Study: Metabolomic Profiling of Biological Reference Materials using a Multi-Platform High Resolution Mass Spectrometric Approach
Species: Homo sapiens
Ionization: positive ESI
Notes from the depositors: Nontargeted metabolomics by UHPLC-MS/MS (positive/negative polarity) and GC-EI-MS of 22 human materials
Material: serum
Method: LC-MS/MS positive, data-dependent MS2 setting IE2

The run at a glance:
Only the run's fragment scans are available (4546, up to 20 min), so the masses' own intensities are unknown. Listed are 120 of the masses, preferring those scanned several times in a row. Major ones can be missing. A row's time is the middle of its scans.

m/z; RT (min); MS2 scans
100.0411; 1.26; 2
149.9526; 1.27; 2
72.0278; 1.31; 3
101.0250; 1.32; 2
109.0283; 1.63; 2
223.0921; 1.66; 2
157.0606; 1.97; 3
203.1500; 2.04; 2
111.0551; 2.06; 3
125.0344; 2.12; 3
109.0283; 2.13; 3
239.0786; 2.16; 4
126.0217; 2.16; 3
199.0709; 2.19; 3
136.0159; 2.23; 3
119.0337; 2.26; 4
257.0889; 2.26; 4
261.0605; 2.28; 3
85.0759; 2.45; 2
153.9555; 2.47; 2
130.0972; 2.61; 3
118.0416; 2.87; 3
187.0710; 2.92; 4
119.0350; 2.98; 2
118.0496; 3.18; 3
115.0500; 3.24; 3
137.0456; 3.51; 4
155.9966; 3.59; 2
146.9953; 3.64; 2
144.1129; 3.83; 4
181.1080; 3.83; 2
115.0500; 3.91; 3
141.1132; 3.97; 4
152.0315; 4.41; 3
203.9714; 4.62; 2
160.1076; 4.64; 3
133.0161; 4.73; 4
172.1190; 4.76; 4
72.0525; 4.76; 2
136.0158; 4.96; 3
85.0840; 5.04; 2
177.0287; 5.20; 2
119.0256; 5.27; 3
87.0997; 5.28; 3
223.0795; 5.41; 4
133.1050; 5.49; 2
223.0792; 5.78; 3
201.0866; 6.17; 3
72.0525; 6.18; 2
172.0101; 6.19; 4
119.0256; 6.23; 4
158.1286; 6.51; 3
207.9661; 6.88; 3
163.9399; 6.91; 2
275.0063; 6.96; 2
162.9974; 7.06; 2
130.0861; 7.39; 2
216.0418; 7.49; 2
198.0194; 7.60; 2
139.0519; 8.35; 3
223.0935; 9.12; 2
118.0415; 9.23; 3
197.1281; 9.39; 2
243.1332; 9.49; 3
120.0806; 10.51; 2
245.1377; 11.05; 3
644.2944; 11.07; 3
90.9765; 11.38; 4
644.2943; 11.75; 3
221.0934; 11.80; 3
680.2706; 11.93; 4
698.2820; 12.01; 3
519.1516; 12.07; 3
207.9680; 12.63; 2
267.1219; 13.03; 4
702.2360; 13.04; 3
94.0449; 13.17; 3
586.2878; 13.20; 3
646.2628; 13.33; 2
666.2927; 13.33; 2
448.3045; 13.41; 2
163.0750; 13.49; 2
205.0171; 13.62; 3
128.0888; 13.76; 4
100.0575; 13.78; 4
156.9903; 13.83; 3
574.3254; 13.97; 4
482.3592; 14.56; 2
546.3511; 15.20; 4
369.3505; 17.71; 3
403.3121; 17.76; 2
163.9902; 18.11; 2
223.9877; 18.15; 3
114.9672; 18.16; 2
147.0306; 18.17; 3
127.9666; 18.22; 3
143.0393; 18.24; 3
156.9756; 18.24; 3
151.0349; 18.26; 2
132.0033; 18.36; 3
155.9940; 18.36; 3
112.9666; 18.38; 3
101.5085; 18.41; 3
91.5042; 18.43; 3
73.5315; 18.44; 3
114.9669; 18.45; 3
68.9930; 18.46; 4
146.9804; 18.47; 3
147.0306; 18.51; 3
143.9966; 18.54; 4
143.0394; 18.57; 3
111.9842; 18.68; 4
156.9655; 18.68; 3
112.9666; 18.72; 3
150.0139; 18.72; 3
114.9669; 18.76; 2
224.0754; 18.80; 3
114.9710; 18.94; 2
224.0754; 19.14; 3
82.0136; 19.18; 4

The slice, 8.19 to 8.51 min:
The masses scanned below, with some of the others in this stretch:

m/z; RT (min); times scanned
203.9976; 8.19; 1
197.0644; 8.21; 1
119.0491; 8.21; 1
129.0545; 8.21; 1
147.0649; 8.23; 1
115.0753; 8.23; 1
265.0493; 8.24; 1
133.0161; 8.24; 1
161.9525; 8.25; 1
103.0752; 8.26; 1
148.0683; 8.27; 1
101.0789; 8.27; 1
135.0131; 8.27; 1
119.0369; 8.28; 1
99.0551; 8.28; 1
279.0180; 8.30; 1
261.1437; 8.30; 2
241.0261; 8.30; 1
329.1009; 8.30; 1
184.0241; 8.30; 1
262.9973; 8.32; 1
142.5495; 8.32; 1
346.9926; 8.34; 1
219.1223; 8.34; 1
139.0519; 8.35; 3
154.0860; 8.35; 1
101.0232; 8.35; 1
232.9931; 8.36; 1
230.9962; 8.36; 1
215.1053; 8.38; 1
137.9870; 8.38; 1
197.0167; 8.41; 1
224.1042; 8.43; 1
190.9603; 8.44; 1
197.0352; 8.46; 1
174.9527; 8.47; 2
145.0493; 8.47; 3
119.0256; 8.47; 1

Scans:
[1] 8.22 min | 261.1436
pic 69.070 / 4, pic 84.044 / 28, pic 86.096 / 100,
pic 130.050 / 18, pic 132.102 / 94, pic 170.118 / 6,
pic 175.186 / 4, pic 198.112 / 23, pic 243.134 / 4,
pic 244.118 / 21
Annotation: [M+H]+ of gamma-Glutamylleucine (C11H20N2O5); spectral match. CC(C)CC(N=C(O)CCC(N)C(=O)O)C(=O)O No standard was run, so an isomer is possible.
Peak assignments: 244.118: C11H18NO5+ (NH3 lost); 243.134: C11H19N2O4+ (H2O lost); 198.112: C10H16NO3+ (CH5NO2 lost); 170.118: C9H16NO2+ (C2H5NO3 lost); 132.102: C6H14NO2+ (C5H7NO3 lost); 130.050: C5H8NO3+ (C6H13NO2 lost); 86.096: C5H12N+ (C6H9NO5 lost); 84.044: C4H6NO+ (C7H15NO4 lost)

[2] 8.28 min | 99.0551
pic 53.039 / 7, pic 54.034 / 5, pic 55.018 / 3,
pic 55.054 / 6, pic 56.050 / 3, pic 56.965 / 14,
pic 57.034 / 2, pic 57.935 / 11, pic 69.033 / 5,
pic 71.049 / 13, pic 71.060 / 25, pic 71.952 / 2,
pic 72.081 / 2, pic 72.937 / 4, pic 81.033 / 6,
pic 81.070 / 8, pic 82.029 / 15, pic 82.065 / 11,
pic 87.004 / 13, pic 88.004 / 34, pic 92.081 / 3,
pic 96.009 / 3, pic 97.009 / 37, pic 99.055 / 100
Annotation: Ion formula C4H7N2O+; adduct and structure open.

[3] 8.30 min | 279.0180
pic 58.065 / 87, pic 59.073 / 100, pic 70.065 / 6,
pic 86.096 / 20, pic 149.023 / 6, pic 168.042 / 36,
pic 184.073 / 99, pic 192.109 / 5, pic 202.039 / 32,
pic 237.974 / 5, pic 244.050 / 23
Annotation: Small ions: 70.065 C4H8N+, 58.065 C3H8N+.

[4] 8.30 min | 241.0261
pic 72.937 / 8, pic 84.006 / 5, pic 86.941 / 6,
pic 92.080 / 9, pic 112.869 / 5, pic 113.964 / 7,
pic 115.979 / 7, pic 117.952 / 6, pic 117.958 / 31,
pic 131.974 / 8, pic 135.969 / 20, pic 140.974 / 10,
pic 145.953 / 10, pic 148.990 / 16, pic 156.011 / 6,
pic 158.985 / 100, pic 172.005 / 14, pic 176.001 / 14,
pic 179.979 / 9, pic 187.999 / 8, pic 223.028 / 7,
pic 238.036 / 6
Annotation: Reads as inorganic or metal-containing ion.

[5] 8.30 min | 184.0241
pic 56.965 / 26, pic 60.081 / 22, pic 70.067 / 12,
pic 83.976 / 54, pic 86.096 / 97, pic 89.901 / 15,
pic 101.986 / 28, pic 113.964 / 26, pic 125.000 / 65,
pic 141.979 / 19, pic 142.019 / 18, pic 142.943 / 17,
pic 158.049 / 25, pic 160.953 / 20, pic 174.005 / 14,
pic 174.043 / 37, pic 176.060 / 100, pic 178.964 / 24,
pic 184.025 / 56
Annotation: No confident match or formula.

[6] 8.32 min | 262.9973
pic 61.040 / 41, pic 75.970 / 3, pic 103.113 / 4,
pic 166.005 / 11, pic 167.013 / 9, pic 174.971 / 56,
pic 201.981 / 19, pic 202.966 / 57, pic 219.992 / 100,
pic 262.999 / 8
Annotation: Tentative composition C9H9Cl2N2O3+.
Peak assignments: 262.999: precursor; 219.992: C8H8Cl2NO2+ (HNCO lost); 202.966: C8H5Cl2O2+ (CH4N2O lost); 201.981: C8H6Cl2NO+ (CH3NO2 lost); 174.971: C7H5Cl2O+ (C2H4N2O2 lost); 166.005: C8H5ClNO+ (CH4ClNO2 lost)

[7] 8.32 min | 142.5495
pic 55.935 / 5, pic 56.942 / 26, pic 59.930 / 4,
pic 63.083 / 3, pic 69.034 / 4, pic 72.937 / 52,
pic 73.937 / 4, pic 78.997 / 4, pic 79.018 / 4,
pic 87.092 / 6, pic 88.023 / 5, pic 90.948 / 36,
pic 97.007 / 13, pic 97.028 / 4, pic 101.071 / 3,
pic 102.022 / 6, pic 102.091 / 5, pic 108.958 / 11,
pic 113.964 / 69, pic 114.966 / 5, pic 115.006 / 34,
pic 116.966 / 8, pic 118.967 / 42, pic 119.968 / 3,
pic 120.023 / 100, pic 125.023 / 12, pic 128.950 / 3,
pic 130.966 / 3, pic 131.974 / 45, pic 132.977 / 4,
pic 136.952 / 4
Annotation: Reads as inorganic or metal-containing ion.

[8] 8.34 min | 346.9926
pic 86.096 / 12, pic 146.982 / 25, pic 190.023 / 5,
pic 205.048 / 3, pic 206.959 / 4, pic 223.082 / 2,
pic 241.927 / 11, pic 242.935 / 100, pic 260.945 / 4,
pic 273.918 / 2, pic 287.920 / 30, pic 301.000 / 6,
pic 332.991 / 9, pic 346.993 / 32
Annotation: Reads as inorganic or metal-containing ion.

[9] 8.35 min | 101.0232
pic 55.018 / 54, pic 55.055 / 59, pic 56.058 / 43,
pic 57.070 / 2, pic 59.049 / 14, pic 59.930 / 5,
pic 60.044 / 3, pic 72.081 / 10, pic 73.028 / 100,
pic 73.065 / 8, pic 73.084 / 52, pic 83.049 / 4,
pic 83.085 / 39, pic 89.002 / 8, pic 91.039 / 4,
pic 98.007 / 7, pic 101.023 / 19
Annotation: Ion formula C4H5O3+; adduct and structure open.

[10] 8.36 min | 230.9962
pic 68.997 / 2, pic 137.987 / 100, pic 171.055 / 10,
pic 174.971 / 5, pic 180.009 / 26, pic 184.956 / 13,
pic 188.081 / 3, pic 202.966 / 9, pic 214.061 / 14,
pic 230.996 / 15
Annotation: Neutral losses: C2H6O to 184.956. Ranked ion formulas (unconfirmed): C10H9Cl2O2+ 0.42.

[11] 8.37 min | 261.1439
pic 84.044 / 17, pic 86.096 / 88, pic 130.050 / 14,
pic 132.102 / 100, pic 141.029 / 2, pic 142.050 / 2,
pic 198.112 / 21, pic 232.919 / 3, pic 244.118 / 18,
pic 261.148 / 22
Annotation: Putatively gamma-Glutamylleucine (C11H20N2O5, [M+H]+): CC(C)CC(N=C(O)CCC(N)C(=O)O)C(=O)O A positional isomer or stereoisomer could give the same spectrum. Belongs to Organic acids and derivatives / Carboxylic acids and derivatives.
Peak assignments: 244.118: C11H18NO5+ (NH3 lost); 198.112: C10H16NO3+ (CH5NO2 lost); 142.050: C6H8NO3+ (C5H13NO2 lost); 132.102: C6H14NO2+ (C5H7NO3 lost); 130.050: C5H8NO3+ (C6H13NO2 lost); 86.096: C5H12N+ (C6H9NO5 lost); 84.044: C4H6NO+ (C7H15NO4 lost)

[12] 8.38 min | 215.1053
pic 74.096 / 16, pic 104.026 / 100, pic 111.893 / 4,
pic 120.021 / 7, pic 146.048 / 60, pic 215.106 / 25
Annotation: Small ions: 74.096 C4H12N+. Ranked ion formulas (unconfirmed): C9H16ClN4+ 0.12.

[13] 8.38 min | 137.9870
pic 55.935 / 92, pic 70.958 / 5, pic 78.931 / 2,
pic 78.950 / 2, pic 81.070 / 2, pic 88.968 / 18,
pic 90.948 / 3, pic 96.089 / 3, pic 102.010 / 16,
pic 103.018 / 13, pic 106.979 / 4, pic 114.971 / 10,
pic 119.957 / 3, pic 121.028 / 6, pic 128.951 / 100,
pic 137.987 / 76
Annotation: Reads as iron adduct ion (FeC4H6N2+).

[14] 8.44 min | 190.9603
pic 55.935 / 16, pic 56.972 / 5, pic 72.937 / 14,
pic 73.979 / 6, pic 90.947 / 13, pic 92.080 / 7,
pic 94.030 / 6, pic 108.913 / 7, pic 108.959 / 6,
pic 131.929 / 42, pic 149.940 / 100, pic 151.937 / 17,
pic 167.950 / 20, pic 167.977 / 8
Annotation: Reads as inorganic or metal-containing ion.

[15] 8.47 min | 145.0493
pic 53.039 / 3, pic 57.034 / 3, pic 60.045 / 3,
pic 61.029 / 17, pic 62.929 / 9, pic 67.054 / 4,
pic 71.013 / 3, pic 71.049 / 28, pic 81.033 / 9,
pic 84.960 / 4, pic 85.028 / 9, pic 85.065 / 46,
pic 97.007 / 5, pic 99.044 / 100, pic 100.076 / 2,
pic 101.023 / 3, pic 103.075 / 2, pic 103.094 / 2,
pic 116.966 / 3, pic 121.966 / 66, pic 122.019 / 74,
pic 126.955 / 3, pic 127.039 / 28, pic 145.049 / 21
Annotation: Ion formula C6H9O4+; adduct and structure open.
Peak assignments: 145.049: precursor; 127.039: C6H7O3+ (H2O lost); 99.044: C5H7O2+ (CH2O2 lost); 85.028: C4H5O2+ (C2H4O2 lost); 81.033: C5H5O+ (CH2O2 + H2O lost); 71.049: C4H7O+ (C2H2O3 lost); 61.029: C2H5O2+ (C4H4O2 lost)

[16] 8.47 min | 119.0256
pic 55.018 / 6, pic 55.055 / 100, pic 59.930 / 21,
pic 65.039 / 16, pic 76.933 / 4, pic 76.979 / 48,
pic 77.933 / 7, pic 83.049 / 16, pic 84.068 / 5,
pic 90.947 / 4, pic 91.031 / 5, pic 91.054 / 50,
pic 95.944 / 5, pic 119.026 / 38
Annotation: Ion C5H8ClO+, likely [M+H]+ of C5H7ClO; structure open.
Possible structures for C5H7ClO [M+H]+ (probability): 4-chloro-3-methylbut-3-enal, CC(=CCl)CC=O (5%); 2-chloro-2-cyclopropylacetaldehyde, O=CC(Cl)C1CC1 (4%); 2-methylbut-2-enoyl chloride, CC=C(C)C(=O)Cl (3%); something else (88%)
Peak assignments: 119.026: precursor; 91.031: C4H8Cl+ (CO lost); 83.049: C5H7O+ (HCl lost); 76.979: C2H2ClO+ (C3H6 lost); 65.039: C5H5+; 55.055: C4H7+ (CHClO lost); 55.018: C3H3O+ (C2H5Cl lost)

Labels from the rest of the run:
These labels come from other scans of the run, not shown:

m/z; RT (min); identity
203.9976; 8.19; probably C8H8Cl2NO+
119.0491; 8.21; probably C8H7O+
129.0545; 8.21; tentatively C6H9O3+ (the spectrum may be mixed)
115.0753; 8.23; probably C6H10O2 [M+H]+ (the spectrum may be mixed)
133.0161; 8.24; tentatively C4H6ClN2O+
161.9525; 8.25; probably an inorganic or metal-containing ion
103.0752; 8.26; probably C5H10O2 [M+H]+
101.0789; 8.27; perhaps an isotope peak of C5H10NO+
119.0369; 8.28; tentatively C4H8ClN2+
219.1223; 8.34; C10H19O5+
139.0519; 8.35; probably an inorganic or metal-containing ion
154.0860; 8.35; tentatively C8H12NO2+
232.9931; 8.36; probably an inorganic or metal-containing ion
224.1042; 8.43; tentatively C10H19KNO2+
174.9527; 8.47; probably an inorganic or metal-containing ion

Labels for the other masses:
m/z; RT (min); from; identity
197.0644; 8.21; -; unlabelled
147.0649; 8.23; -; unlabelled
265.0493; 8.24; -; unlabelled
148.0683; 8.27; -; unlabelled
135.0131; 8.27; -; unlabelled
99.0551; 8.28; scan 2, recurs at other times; probably C4H7N2O+ (perhaps background, or a peak's tail)
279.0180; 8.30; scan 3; unlabelled
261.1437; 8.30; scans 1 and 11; putatively gamma-Glutamylleucine or an isomer, C11H20N2O5 [M+H]+
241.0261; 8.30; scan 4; probably an inorganic or metal-containing ion
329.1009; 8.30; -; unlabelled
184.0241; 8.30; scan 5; unlabelled
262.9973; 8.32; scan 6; tentatively C9H9Cl2N2O3+
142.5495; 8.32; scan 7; probably an inorganic or metal-containing ion
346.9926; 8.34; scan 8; probably an inorganic or metal-containing ion
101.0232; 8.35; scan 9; probably C4H5O3+
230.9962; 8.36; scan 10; unlabelled
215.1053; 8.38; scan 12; unlabelled
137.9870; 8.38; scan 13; probably an iron adduct ion
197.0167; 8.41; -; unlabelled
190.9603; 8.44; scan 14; probably an inorganic or metal-containing ion
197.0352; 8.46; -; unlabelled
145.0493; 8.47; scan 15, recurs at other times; C6H9O4+ (perhaps background, or a peak's tail)
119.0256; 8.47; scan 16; probably C5H7ClO [M+H]+